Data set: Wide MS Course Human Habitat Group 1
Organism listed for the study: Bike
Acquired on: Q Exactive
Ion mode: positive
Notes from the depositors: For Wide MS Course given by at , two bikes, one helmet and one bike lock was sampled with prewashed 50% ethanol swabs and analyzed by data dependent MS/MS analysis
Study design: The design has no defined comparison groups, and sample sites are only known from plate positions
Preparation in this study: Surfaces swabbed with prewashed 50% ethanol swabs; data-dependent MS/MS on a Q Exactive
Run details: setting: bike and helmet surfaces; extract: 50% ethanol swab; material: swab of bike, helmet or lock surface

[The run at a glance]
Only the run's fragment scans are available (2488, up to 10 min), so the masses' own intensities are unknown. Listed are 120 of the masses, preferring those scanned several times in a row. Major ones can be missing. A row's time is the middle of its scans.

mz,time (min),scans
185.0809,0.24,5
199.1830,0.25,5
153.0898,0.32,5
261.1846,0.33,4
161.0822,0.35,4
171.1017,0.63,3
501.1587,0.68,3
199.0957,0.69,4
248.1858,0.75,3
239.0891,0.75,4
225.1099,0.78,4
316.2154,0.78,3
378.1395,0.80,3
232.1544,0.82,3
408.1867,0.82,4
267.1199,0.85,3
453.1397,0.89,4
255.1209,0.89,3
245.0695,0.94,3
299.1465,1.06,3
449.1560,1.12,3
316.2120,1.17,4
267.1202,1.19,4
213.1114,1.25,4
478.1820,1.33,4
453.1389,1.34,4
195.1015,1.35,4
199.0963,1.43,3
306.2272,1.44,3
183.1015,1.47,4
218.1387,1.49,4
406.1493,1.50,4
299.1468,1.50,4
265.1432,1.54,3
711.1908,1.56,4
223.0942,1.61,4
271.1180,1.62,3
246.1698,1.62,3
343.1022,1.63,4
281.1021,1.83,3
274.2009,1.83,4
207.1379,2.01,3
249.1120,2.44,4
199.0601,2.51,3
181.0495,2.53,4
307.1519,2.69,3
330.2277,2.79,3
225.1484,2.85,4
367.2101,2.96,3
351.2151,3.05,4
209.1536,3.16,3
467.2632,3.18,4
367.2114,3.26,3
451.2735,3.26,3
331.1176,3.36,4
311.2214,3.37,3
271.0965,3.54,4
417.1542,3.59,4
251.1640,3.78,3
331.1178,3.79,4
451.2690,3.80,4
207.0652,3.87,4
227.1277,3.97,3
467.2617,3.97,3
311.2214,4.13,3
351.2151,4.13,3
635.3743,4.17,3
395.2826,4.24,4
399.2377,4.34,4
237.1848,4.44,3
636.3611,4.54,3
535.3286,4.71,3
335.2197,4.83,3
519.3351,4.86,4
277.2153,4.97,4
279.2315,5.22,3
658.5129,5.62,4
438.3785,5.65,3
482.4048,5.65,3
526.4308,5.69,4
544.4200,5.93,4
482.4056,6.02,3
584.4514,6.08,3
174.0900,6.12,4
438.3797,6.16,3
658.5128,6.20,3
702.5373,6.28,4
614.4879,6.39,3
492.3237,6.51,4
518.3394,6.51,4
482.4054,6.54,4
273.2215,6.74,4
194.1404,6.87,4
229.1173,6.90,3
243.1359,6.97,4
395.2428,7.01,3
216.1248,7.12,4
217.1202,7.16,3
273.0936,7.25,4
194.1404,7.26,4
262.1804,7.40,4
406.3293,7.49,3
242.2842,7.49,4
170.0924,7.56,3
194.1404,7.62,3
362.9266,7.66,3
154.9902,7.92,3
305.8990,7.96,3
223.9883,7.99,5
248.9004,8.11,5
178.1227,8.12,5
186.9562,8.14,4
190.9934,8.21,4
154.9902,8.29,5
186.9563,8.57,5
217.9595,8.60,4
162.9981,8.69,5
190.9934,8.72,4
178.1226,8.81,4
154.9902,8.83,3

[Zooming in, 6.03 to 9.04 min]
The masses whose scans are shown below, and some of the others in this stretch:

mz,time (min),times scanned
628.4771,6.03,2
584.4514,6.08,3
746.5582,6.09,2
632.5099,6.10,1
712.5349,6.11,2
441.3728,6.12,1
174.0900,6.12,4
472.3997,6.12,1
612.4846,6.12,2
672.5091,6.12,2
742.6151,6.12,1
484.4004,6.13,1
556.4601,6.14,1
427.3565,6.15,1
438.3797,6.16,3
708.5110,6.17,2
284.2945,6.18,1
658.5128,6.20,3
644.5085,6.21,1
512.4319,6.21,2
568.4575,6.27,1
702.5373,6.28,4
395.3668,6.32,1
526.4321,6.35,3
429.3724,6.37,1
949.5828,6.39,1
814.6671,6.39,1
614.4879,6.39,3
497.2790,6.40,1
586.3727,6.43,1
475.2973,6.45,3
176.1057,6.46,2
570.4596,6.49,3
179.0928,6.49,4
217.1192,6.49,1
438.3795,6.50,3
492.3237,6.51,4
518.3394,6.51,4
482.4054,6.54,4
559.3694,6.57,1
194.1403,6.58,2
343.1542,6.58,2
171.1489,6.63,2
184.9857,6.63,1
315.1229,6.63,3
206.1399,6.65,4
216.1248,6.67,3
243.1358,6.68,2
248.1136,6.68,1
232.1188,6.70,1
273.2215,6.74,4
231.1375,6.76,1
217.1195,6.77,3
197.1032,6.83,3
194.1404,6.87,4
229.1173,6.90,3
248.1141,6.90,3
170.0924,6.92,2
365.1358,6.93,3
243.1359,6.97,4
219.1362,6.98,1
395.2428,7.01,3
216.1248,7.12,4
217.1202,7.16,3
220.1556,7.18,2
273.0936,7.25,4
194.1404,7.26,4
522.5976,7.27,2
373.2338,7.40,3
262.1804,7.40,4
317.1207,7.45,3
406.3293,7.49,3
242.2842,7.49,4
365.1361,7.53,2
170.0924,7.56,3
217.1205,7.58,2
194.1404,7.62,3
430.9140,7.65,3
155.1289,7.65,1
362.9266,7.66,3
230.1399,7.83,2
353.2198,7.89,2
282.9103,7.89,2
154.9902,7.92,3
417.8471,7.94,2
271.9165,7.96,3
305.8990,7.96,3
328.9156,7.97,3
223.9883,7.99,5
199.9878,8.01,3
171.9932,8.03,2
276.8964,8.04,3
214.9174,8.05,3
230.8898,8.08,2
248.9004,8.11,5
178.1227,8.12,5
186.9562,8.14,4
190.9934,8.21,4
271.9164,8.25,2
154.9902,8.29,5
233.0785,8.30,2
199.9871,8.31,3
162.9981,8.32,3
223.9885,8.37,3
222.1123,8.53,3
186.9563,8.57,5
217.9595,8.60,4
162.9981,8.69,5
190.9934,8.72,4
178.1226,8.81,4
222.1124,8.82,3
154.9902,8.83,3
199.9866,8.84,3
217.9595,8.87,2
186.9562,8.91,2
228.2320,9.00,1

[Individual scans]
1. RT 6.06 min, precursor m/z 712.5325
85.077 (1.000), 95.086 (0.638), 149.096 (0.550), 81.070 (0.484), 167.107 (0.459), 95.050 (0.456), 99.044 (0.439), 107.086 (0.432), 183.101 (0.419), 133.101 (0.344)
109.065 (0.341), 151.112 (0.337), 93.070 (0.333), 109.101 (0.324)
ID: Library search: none. Formula: undetermined. Small ions: 151.112 C10H15O+, 109.101 C8H13+, 109.065 C7H9O+, 107.086 C8H11+, 99.044 C5H7O2+, 95.086 C7H11+, 95.050 C6H7O+, 93.070 C7H9+, 85.077 C4H9N2+, 81.070 C6H9+.

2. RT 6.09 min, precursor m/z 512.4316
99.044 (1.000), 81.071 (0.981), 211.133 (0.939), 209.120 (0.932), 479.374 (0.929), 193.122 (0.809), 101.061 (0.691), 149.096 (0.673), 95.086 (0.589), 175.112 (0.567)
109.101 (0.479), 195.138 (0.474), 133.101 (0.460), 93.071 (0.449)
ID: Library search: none. Formula: undetermined. Small ions: 109.101 C8H13+, 99.044 C5H7O2+, 95.086 C7H11+, 93.071 C7H9+.

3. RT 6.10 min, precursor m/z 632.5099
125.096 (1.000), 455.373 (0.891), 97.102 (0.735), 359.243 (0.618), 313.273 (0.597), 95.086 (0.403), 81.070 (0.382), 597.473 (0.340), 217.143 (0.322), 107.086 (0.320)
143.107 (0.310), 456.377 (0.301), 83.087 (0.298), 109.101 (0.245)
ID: Tentative composition C35H70NO8+.
Assigned peaks: m/z 81.070 C6H9+; m/z 95.086 C7H11+; m/z 97.102 C7H13+; m/z 107.086 C8H11+; m/z 109.101 C8H13+; m/z 143.107 C8H15O2+; m/z 217.143 C11H21O4+; m/z 313.273 C19H37O3+; m/z 359.243 C19H35O6+; m/z 455.373 C27H51O5+; m/z 597.473 C35H65O7+ (H2O + NH3 lost)

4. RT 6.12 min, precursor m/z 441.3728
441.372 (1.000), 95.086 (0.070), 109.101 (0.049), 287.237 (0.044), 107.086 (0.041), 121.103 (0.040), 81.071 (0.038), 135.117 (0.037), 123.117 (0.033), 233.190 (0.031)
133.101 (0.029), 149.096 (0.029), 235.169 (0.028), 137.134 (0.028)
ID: Likely formula C30H48O2 ([M+H]+, ion C30H49O2+). Class: Prenol lipids.
Assigned peaks: m/z 95.086 C7H11+; m/z 107.086 C8H11+; m/z 109.101 C8H13+; m/z 123.117 C9H15+; m/z 135.117 C10H15+; m/z 233.190 C16H25O+; m/z 235.169 C15H23O2+; m/z 287.237 C20H31O+; m/z 441.372 C30H49O2+ (precursor)

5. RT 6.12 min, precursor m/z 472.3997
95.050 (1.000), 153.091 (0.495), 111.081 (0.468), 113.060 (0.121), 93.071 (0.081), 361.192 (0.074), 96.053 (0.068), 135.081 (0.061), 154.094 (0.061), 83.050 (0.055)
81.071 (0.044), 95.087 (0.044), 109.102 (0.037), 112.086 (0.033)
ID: Likely formula C27H50O5 ([M+NH4]+, ion C27H54NO5+). This scan alone may not settle the call.
Assigned peaks: m/z 83.050 C5H7O+; m/z 95.050 C6H7O+; m/z 111.081 C7H11O+; m/z 113.060 C6H9O2+

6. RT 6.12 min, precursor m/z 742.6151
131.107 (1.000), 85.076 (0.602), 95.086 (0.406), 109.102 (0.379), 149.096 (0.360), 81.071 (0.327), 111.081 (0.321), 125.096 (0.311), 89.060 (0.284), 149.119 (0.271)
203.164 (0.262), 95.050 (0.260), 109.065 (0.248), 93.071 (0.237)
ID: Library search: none. Formula: undetermined. Small ions: 131.107 C7H15O2+, 111.081 C7H11O+, 109.102 C8H13+, 109.065 C7H9O+, 95.086 C7H11+, 95.050 C6H7O+, 89.060 C4H9O2+, 85.076 C4H9N2+, 81.071 C6H9+.

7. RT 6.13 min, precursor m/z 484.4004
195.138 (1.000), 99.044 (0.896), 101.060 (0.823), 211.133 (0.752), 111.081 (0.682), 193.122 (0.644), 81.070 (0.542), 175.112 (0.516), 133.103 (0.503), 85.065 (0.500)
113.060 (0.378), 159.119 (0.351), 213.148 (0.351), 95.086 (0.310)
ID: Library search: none. Formula: undetermined. Small ions: 113.060 C6H9O2+, 111.081 C7H11O+, 101.060 C5H9O2+, 99.044 C5H7O2+, 95.086 C7H11+, 85.065 C5H9O+, 81.070 C6H9+.

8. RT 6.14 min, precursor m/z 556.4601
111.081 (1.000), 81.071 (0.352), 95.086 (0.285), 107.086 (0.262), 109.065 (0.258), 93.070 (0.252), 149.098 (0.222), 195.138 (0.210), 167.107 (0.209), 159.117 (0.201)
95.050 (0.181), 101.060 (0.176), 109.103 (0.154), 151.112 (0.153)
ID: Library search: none. Formula: undetermined. Small ions: 159.117 C12H15+, 151.112 C10H15O+, 111.081 C7H11O+, 109.065 C7H9O+, 107.086 C8H11+, 101.060 C5H9O2+, 95.086 C7H11+, 95.050 C6H7O+, 93.070 C7H9+.

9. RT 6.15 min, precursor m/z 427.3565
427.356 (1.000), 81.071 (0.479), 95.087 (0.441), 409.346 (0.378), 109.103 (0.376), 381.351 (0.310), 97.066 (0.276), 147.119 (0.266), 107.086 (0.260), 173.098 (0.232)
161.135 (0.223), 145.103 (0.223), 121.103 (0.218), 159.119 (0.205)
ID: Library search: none. Formula: undetermined. Mass differences fit H2O to 409.346, CH2O2 to 381.351. Small ions: 107.086 C8H11+.

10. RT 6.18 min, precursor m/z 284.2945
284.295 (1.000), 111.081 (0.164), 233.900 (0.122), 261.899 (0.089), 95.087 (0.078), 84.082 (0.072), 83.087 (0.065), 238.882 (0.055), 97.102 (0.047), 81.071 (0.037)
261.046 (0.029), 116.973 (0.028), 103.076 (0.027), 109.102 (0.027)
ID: The ion is C18H38NO+.

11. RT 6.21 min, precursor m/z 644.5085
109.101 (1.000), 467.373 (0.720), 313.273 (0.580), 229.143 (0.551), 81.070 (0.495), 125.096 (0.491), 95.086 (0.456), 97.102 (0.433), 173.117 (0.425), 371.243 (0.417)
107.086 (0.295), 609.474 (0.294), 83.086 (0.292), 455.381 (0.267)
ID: Tentative composition C36H70NO8+.
Assigned peaks: m/z 81.070 C6H9+; m/z 83.086 C6H11+; m/z 95.086 C7H11+; m/z 97.102 C7H13+; m/z 107.086 C8H11+; m/z 109.101 C8H13+; m/z 173.117 C9H17O3+; m/z 229.143 C12H21O4+; m/z 313.273 C19H37O3+; m/z 371.243 C20H35O6+; m/z 467.373 C28H51O5+; m/z 609.474 C36H65O7+ (H2O + NH3 lost)

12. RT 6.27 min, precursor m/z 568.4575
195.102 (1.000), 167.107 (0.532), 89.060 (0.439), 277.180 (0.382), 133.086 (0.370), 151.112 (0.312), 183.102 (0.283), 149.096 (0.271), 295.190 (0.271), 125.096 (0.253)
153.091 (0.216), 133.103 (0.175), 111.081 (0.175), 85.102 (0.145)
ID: Likely formula C33H58O6 ([M+NH4]+, ion C33H62NO6+).
Assigned peaks: m/z 85.102 C6H13+; m/z 111.081 C7H11O+; m/z 151.112 C10H15O+; m/z 167.107 C10H15O2+; m/z 183.102 C10H15O3+; m/z 195.102 C11H15O3+; m/z 277.180 C17H25O3+; m/z 295.190 C17H27O4+

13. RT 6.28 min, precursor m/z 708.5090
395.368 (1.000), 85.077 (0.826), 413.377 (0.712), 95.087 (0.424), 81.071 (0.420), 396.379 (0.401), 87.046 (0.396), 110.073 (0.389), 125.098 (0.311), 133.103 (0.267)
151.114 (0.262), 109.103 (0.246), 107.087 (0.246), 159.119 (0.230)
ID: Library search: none. Formula: undetermined. Small ions: 85.077 C4H9N2+, 81.071 C6H9+.

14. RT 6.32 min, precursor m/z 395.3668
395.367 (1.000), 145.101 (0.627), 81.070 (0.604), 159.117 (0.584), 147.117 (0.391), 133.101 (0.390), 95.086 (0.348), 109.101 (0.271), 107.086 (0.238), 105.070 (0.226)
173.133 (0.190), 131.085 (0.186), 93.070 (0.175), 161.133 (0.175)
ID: Tentative composition C29H47+. Class: Steroids and steroid derivatives.
Ranked candidates: 0.19 Ikshusterol, CCC(CCC(C)C1CCC2C3C(O)C=C4CC(O)CCC4(C)C3CCC12C)C(C)C as [M+H-2H2O]+; 0.04 Stigmast-4-ene-3,6-diol, CCC(CCC(C)C1CCC2C3CC(O)C4=CC(O)CCC4(C)C3CCC12C)C(C)C as [M+H-2H2O]+; 0.04 CCC(CCC(C)C1CCC2C3C=CC4=CC=CCC4(C)C3CCC12C)C(C)C as [M+H]+; 0.73 not listed
Assigned peaks: m/z 81.070 C6H9+; m/z 93.070 C7H9+; m/z 95.086 C7H11+; m/z 105.070 C8H9+; m/z 107.086 C8H11+; m/z 109.101 C8H13+; m/z 131.085 C10H11+; m/z 145.101 C11H13+; m/z 147.117 C11H15+; m/z 159.117 C12H15+; m/z 161.133 C12H17+; m/z 173.133 C13H17+; m/z 395.367 C29H47+ (precursor)

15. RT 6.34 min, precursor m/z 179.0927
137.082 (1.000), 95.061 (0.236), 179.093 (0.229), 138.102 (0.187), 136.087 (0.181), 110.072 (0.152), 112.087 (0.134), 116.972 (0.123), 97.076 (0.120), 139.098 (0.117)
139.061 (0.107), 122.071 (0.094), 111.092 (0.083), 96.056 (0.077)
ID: Likely formula C8H10N4O ([M+H]+, ion C8H11N4O+).
Assigned peaks: m/z 95.061 C5H7N2+ (C3H4N2O lost); m/z 96.056 C4H6N3+ (C4H5NO lost); m/z 97.076 C5H9N2+ (C3H2N2O lost); m/z 110.072 C5H8N3+ (C3H3NO lost); m/z 111.092 C6H11N2+ (C2N2O lost); m/z 112.087 C5H10N3+ (C3HNO lost); m/z 122.071 C6H8N3+ (C2H3NO lost); m/z 136.087 C7H10N3+ (HNCO lost); m/z 137.082 C6H9N4+ (C2H2O lost); m/z 139.061 C5H7N4O+ (C3H4 lost); m/z 179.093 C8H11N4O+ (precursor)

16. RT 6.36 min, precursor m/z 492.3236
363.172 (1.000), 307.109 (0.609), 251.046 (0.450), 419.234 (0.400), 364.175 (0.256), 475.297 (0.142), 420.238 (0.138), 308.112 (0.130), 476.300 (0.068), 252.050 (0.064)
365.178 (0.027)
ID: Tentatively bis(2,4-ditert-butylphenyl) hydrogen phosphate, CC(C)(C)c1ccc(OP(=O)(O)Oc2ccc(C(C)(C)C)cc2C(C)(C)C)c(C(C)(C)C)c1 (C28H43O4P, [M+NH4]+). Class: Organic phosphoric acids and derivatives.
Ranked candidates for C28H43O4P [M+NH4]+: 0.64 bis(2,4-ditert-butylphenyl) hydrogen phosphate, CC(C)(C)c1ccc(OP(=O)(O)Oc2ccc(C(C)(C)C)cc2C(C)(C)C)c(C(C)(C)C)c1; 0.04 bis(2,6-ditert-butylphenyl) hydrogen phosphate, CC(C)(C)c1cccc(C(C)(C)C)c1OP(=O)(O)Oc1c(C(C)(C)C)cccc1C(C)(C)C; 0.03 bis(3,5-ditert-butylphenyl) hydrogen phosphate, CC(C)(C)c1cc(OP(=O)(O)Oc2cc(C(C)(C)C)cc(C(C)(C)C)c2)cc(C(C)(C)C)c1; 0.29 not listed
Assigned peaks: m/z 251.046 C12H12O4P+; m/z 307.109 C16H20O4P+; m/z 363.172 C20H28O4P+; m/z 419.234 C24H36O4P+ (C4H11N lost); m/z 475.297 C28H44O4P+ (NH3 lost)

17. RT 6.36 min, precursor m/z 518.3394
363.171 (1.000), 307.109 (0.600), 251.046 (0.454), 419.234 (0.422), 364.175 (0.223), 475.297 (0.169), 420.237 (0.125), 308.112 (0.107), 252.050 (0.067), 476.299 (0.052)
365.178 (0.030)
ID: Tentative composition C30H49NO4P+.
Assigned peaks: m/z 251.046 C12H12O4P+; m/z 307.109 C16H20O4P+; m/z 363.171 C20H28O4P+; m/z 419.234 C24H36O4P+ (C6H13N lost); m/z 475.297 C28H44O4P+ (C2H5N lost)

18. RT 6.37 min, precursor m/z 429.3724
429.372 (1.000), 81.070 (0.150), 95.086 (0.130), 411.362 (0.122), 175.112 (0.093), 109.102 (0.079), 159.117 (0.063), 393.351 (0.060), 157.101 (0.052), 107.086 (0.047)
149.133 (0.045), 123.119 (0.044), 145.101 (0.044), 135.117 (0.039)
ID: Likely formula C29H48O2 ([M+H]+, ion C29H49O2+). Class: Steroids and steroid derivatives.
Ranked candidates for C29H48O2 [M+H]+: 0.46 CCC(CCC(C)C1CCC2C3C(=O)C=C4CC(O)CCC4(C)C3CCC12C)C(C)C; 0.08 Stigmastane-3,6-dione, CCC(CCC(C)C1CCC2C3CC(=O)C4CC(=O)CCC4(C)C3CCC12C)C(C)C; 0.04 CCC(CCC(C)C1CCC2C3C(C=O)=C4CC(O)CCC4(C)C3CCC12C)C(C)C; 0.03 CCC(CCC(C)C1CCC2C3C(=O)C(=O)C4CCCCC4(C)C3CCC12C)C(C)C; 0.39 not listed
Assigned peaks: m/z 81.070 C6H9+; m/z 95.086 C7H11+; m/z 107.086 C8H11+; m/z 109.102 C8H13+; m/z 135.117 C10H15+; m/z 145.101 C11H13+; m/z 149.133 C11H17+; m/z 157.101 C12H13+; m/z 159.117 C12H15+; m/z 175.112 C12H15O+; m/z 393.351 C29H45+ (2 H2O lost); m/z 411.362 C29H47O+ (H2O lost); m/z 429.372 C29H49O2+ (precursor)

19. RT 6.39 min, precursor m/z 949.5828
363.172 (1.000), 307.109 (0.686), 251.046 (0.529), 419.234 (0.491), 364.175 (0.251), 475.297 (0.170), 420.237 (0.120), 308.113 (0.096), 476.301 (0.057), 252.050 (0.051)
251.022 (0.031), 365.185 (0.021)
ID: Tentative composition C56H87O8P2+.
Assigned peaks: m/z 251.046 C12H12O4P+; m/z 307.109 C16H20O4P+; m/z 363.172 C20H28O4P+

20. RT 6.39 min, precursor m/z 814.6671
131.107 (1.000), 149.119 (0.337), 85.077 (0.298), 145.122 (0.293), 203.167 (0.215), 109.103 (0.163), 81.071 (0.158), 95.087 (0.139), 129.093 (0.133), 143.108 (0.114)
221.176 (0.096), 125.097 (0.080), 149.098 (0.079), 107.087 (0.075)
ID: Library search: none. Formula: undetermined. Small ions: 145.122 C8H17O2+, 131.107 C7H15O2+.

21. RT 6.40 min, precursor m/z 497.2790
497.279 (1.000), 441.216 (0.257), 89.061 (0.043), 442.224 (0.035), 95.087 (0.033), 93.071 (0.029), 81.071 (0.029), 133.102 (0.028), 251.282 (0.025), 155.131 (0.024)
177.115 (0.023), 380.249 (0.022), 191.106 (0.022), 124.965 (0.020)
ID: Likely formula C28H43O4P ([M+Na]+, ion C28H43NaO4P+). Class: Organic phosphoric acids and derivatives. Another ion of the same compound would help confirm this.
Assigned peaks: m/z 441.216 C24H35NaO4P+ (C4H8 lost); m/z 442.224 C24H36NaO4P+•; m/z 497.279 C28H43NaO4P+ (precursor)

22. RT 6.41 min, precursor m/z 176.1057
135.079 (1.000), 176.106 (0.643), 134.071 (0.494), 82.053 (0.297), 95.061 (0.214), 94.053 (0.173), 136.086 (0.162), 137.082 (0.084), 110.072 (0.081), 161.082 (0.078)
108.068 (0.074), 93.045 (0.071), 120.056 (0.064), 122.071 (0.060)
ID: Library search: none. Formula: undetermined. Small ions: 137.082 C6H9N4+, 134.071 C7H8N3+, 122.071 C6H8N3+, 120.056 C6H6N3+.

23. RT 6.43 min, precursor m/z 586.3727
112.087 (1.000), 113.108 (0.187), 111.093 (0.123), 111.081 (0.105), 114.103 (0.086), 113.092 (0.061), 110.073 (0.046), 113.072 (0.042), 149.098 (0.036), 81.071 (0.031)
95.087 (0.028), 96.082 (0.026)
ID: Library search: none. Formula: undetermined. Small ions: 113.108 C6H13N2+, 111.081 C7H11O+.

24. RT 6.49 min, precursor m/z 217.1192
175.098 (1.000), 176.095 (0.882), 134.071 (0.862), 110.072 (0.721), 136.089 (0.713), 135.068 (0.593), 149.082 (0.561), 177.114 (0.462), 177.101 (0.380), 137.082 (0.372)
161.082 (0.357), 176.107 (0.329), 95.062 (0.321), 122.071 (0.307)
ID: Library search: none. Formula: undetermined. Small ions: 149.082 C7H9N4+, 134.071 C7H8N3+, 122.071 C6H8N3+.

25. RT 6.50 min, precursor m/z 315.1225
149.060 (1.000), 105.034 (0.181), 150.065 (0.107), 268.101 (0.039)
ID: Likely Diethylene glycol dibenzoate, O=C(OCCOCCOC(=O)c1ccccc1)c1ccccc1 or a close isomer (C18H18O5, [M+H]+).
Ranked candidates for C18H18O5 [M+H]+: 0.42 Diethylene glycol dibenzoate, O=C(OCCOCCOC(=O)c1ccccc1)c1ccccc1; 0.58 not listed
Assigned peaks: m/z 105.034 C7H5O+; m/z 149.060 C9H9O2+

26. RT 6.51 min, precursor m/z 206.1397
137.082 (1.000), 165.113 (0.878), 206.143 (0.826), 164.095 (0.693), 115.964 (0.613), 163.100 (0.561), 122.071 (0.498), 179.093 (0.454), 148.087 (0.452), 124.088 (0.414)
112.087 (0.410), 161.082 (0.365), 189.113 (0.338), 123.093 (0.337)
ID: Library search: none. Formula: undetermined. Mass differences fit NH3 to 189.113, C2H7N to 161.082. Small ions: 165.113 C8H13N4+, 161.082 C8H9N4+, 148.087 C8H10N3+, 137.082 C6H9N4+, 122.071 C6H8N3+.

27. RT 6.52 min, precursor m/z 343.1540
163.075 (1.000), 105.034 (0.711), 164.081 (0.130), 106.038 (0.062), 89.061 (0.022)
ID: Tentatively Di(propylene glycol) dibenzoate, CC(COCC(C)OC(=O)c1ccccc1)OC(=O)c1ccccc1 (C20H22O5, [M+H]+). Class: Benzene and substituted derivatives.
Ranked candidates for C20H22O5 [M+H]+: 0.61 Di(propylene glycol) dibenzoate, CC(COCC(C)OC(=O)c1ccccc1)OC(=O)c1ccccc1; 0.11 2-(2-benzoyloxypropoxy)propyl benzoate, CC(COC(=O)c1ccccc1)OCC(C)OC(=O)c1ccccc1; 0.10 3-(3-benzoyloxypropoxy)propyl benzoate, O=C(OCCCOCCCOC(=O)c1ccccc1)c1ccccc1; 0.09 2-(1-benzoyloxypropan-2-yloxy)propyl benzoate, CC(COC(=O)c1ccccc1)OC(C)COC(=O)c1ccccc1; 0.09 not listed
Assigned peaks: m/z 105.034 C7H5O+; m/z 163.075 C10H11O2+

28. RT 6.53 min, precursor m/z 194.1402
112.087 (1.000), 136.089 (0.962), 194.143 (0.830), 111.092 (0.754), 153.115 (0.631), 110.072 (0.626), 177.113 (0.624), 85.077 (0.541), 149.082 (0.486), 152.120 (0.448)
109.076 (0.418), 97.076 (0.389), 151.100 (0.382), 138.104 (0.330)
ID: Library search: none. Formula: undetermined. Mass differences fit NH3 to 177.113, C2H7N to 149.082. Small ions: 149.082 C7H9N4+, 111.092 C6H11N2+, 109.076 C6H9N2+, 97.076 C5H9N2+, 85.077 C4H9N2+.

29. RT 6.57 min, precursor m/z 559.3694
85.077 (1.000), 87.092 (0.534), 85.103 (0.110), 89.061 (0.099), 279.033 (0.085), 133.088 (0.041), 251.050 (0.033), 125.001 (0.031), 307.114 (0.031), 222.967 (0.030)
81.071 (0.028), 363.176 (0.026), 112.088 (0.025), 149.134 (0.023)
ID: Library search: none. Formula: undetermined. Small ions: 87.092 C4H11N2+, 85.077 C4H9N2+.

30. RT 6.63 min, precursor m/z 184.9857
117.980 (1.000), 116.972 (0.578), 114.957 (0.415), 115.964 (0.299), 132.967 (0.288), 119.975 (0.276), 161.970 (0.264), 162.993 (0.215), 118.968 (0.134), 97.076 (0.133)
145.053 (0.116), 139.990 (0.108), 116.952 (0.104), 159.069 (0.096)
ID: Reads as inorganic or metal-containing ion.

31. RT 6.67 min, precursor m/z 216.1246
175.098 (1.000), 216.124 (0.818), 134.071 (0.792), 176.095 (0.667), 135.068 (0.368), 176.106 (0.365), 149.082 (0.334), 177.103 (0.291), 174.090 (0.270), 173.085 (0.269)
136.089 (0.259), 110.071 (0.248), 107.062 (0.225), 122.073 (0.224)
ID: The ion is C11H14N5+. This scan alone may not settle the call.

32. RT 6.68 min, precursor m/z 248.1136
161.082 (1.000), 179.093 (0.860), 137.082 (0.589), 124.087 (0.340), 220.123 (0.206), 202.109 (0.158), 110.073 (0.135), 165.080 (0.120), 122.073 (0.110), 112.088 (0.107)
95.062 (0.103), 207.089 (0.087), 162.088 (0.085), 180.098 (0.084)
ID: Tentative composition C11H14N5O2+.
Assigned peaks: m/z 122.073 C8H10O+•; m/z 124.087 C6H10N3+; m/z 137.082 C6H9N4+; m/z 161.082 C8H9N4+ (C3H5NO2 lost); m/z 179.093 C8H11N4O+ (C3H3NO lost); m/z 202.109 C10H12N5+ (CH2O2 lost)

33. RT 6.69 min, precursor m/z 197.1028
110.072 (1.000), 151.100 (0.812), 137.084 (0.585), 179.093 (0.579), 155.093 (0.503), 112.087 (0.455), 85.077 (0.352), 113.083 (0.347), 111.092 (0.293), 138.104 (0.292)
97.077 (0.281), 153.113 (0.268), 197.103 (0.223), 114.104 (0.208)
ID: Likely formula C8H12N4O2 ([M+H]+, ion C8H13N4O2+).

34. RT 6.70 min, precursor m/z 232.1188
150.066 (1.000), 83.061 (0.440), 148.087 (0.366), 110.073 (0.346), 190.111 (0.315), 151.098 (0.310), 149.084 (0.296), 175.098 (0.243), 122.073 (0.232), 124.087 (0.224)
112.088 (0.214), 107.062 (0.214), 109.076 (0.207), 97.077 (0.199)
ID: Tentative composition C11H14N5O+. Another ion of the same compound would help confirm this.
Assigned peaks: m/z 83.061 C4H7N2+; m/z 97.077 C5H9N2+; m/z 109.076 C6H9N2+; m/z 112.088 C5H10N3+; m/z 122.073 C8H10O+•; m/z 124.087 C6H10N3+; m/z 148.087 C8H10N3+ (C3H4N2O lost); m/z 149.084 C9H11NO+•; m/z 150.066 C7H8N3O+ (C4H6N2 lost); m/z 151.098 C7H11N4+ (C4H3NO lost); m/z 175.098 C9H11N4+ (C2H3NO lost)

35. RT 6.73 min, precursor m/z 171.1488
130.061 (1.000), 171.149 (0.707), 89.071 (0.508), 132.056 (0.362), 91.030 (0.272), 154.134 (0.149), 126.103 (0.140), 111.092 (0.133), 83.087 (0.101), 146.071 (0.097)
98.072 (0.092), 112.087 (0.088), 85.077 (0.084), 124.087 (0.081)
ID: Tentative composition C9H19N2O+. The call may need more than this one scan.

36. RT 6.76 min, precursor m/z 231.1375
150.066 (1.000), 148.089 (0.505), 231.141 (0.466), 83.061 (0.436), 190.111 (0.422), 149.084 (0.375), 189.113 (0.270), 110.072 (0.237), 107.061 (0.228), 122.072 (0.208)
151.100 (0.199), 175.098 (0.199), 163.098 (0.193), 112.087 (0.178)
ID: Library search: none. Formula: undetermined. Small ions: 83.061 C4H7N2+.

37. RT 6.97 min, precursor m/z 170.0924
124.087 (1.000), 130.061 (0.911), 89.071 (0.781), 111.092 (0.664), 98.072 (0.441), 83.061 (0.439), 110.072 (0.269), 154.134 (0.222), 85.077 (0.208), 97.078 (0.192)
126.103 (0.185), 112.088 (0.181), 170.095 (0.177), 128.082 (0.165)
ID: Likely formula C7H11N3O2 ([M+H]+, ion C7H12N3O2+).
Assigned peaks: m/z 83.061 C4H7N2+ (C3H5NO2 lost); m/z 85.077 C4H9N2+ (C3H3NO2 lost); m/z 89.071 C3H9N2O+ (C4H3NO lost); m/z 98.072 C4H8N3+ (C3H4O2 lost); m/z 110.072 C5H8N3+ (C2H4O2 lost); m/z 111.092 C6H11N2+ (CHNO2 lost); m/z 124.087 C6H10N3+ (CH2O2 lost); m/z 126.103 C6H12N3+ (CO2 lost); m/z 128.082 C5H10N3O+ (C2H2O lost); m/z 130.061 C4H8N3O2+ (C3H4 lost)

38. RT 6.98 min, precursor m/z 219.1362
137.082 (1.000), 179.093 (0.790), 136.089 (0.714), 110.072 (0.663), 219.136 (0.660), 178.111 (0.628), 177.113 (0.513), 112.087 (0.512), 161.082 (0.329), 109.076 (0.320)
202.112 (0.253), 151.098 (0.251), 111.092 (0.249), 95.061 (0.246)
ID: The ion is C10H15N6+.
Assigned peaks: m/z 95.061 C5H7N2+; m/z 109.076 C6H9N2+; m/z 110.072 C5H8N3+; m/z 111.092 C6H11N2+; m/z 112.087 C5H10N3+; m/z 137.082 C6H9N4+ (C4H6N2 lost); m/z 151.098 C7H11N4+ (C3H4N2 lost); m/z 161.082 C8H9N4+ (C2H6N2 lost); m/z 219.136 C10H15N6+ (precursor)

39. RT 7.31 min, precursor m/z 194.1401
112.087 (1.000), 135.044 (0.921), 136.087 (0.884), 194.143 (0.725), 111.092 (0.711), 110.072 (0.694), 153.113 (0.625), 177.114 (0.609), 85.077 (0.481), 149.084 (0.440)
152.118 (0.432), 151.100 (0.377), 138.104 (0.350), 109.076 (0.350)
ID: The ion is C9H16N5+.
Assigned peaks: m/z 85.077 C4H9N2+; m/z 109.076 C6H9N2+ (C3H7N3 lost); m/z 110.072 C5H8N3+ (C4H8N2 lost); m/z 111.092 C6H11N2+ (C3H5N3 lost); m/z 112.087 C5H10N3+ (C4H6N2 lost); m/z 136.087 C7H10N3+ (C2H6N2 lost); m/z 152.118 C8H14N3+ (CH2N2 lost); m/z 153.113 C7H13N4+ (C2H3N lost)

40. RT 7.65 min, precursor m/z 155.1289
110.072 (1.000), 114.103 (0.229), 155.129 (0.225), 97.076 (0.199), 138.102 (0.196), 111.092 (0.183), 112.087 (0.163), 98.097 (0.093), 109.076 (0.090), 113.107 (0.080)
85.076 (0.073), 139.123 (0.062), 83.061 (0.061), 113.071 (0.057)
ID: Likely formula C7H14N4 ([M+H]+, ion C7H15N4+).
Assigned peaks: m/z 83.061 C4H7N2+ (C3H8N2 lost); m/z 85.076 C4H9N2+ (C3H6N2 lost); m/z 97.076 C5H9N2+ (C2H6N2 lost); m/z 98.097 C6H12N+ (CH3N3 lost); m/z 109.076 C6H9N2+ (CH6N2 lost); m/z 110.072 C5H8N3+ (C2H7N lost); m/z 111.092 C6H11N2+ (CH4N2 lost); m/z 112.087 C5H10N3+ (C2H5N lost); m/z 113.107 C6H13N2+ (CH2N2 lost); m/z 114.103 C5H12N3+ (C2H3N lost); m/z 138.102 C7H12N3+ (NH3 lost); m/z 155.129 C7H15N4+ (precursor)

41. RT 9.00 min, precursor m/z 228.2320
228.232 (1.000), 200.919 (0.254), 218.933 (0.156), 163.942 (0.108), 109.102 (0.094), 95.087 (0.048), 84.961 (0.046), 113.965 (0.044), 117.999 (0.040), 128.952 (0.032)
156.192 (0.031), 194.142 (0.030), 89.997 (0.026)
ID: Reads as inorganic or metal-containing ion. This scan alone may not settle the call.

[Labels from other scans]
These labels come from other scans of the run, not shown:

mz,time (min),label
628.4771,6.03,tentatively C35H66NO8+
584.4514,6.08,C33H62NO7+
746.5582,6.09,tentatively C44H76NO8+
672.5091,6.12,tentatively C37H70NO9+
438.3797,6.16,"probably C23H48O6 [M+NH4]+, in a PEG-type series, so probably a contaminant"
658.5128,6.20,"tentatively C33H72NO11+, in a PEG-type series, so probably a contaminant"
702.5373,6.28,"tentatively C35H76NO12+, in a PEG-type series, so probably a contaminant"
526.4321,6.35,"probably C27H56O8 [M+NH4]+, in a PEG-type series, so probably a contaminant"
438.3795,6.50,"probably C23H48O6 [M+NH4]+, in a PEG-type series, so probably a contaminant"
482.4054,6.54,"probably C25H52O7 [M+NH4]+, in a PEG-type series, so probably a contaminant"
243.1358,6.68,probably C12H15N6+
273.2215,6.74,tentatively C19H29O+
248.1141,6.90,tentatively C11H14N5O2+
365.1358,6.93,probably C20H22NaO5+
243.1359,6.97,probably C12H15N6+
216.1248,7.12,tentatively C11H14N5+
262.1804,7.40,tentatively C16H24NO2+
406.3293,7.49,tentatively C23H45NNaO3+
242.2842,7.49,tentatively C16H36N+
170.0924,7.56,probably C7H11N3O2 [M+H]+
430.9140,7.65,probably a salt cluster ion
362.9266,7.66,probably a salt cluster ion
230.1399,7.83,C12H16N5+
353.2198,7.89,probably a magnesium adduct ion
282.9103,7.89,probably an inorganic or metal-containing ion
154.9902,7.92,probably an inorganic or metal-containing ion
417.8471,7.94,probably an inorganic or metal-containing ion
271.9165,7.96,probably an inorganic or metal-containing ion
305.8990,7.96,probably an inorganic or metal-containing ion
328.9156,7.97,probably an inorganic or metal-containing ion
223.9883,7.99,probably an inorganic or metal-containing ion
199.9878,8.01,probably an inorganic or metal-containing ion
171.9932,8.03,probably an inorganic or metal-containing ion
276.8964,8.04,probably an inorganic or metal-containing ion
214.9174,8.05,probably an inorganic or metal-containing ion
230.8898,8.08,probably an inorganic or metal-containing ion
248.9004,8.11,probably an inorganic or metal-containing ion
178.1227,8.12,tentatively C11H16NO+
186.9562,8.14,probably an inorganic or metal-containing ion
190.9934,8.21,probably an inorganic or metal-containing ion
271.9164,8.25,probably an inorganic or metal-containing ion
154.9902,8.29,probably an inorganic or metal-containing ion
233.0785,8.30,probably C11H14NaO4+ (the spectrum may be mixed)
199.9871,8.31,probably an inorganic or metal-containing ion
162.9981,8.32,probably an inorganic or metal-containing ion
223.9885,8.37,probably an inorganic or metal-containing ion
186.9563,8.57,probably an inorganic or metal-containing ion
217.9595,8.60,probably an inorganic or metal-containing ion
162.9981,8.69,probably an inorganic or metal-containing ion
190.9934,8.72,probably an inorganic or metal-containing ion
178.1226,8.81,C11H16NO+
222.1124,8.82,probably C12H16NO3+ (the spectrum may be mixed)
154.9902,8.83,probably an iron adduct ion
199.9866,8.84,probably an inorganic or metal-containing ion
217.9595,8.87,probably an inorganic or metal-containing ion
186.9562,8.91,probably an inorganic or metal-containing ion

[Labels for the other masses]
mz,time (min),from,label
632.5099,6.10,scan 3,tentatively C35H70NO8+
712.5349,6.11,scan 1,unknown
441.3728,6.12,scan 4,probably C30H48O2 [M+H]+
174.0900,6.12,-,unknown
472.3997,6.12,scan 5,probably C27H50O5 [M+NH4]+
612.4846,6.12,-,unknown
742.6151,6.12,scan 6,unknown
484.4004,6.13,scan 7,unknown
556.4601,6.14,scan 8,unknown
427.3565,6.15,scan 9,unknown
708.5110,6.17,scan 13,unknown
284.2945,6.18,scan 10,probably C18H38NO+
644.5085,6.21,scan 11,tentatively C36H70NO8+
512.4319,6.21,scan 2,unknown
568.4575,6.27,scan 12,probably C33H58O6 [M+NH4]+
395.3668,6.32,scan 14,tentatively C29H47+
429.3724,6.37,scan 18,probably C29H48O2 [M+H]+
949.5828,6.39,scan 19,tentatively C56H87O8P2+
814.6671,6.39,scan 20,unknown
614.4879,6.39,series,"likely a PEG-type polymer or detergent, in a series 44.026 Da apart in neutral mass"
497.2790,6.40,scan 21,probably C28H43O4P [M+Na]+
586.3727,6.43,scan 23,unknown
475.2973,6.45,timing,"probably [M+H]+ of the molecule that gives 492.3237 (C28H43O4P), usually a lab contaminant"
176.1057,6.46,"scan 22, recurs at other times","unknown (perhaps background, or a peak's tail)"
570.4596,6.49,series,"likely a PEG-type polymer or detergent, in a series 44.026 Da apart in neutral mass"
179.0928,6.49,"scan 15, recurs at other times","probably C8H10N4O [M+H]+ (perhaps background, or a peak's tail)"
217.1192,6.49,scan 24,unknown
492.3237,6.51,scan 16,"tentatively bis(2,4-ditert-butylphenyl) hydrogen phosphate, C28H43O4P [M+NH4]+, usually a lab contaminant"
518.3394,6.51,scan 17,tentatively C30H49NO4P+
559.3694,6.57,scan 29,unknown
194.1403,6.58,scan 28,unknown
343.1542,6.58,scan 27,"tentatively Di(propylene glycol) dibenzoate, C20H22O5 [M+H]+, usually a lab contaminant"
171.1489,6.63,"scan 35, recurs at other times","tentatively C9H19N2O+ (perhaps background, or a peak's tail)"
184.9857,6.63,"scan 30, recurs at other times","probably an inorganic or metal-containing ion (perhaps background, or a peak's tail)"
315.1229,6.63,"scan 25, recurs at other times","likely Diethylene glycol dibenzoate or an isomer, C18H18O5 [M+H]+, usually a lab contaminant (perhaps background, or a peak's tail)"
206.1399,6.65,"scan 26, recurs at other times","unknown (perhaps background, or a peak's tail)"
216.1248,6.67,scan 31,probably C11H14N5+
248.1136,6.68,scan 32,tentatively C11H14N5O2+
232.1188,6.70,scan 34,tentatively C11H14N5O+
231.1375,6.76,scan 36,unknown
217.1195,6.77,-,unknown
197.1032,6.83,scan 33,probably C8H12N4O2 [M+H]+
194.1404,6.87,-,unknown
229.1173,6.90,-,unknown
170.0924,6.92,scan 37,probably C7H11N3O2 [M+H]+
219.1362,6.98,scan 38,C10H15N6+
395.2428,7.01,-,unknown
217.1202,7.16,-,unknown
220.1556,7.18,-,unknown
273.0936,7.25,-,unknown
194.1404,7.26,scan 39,C9H16N5+
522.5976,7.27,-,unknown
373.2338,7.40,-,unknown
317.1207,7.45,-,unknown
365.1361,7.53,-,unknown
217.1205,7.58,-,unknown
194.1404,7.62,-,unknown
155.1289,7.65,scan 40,probably C7H14N4 [M+H]+
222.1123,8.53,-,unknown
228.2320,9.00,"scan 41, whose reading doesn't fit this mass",unknown

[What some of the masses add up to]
- At 6.51 min, 2 masses probably come from one molecule, tentatively bis(2,4-ditert-butylphenyl) hydrogen phosphate (C28H43O4P), usually a lab contaminant: 492.3237 [M+NH4]+ and 475.2973 [M+H]+.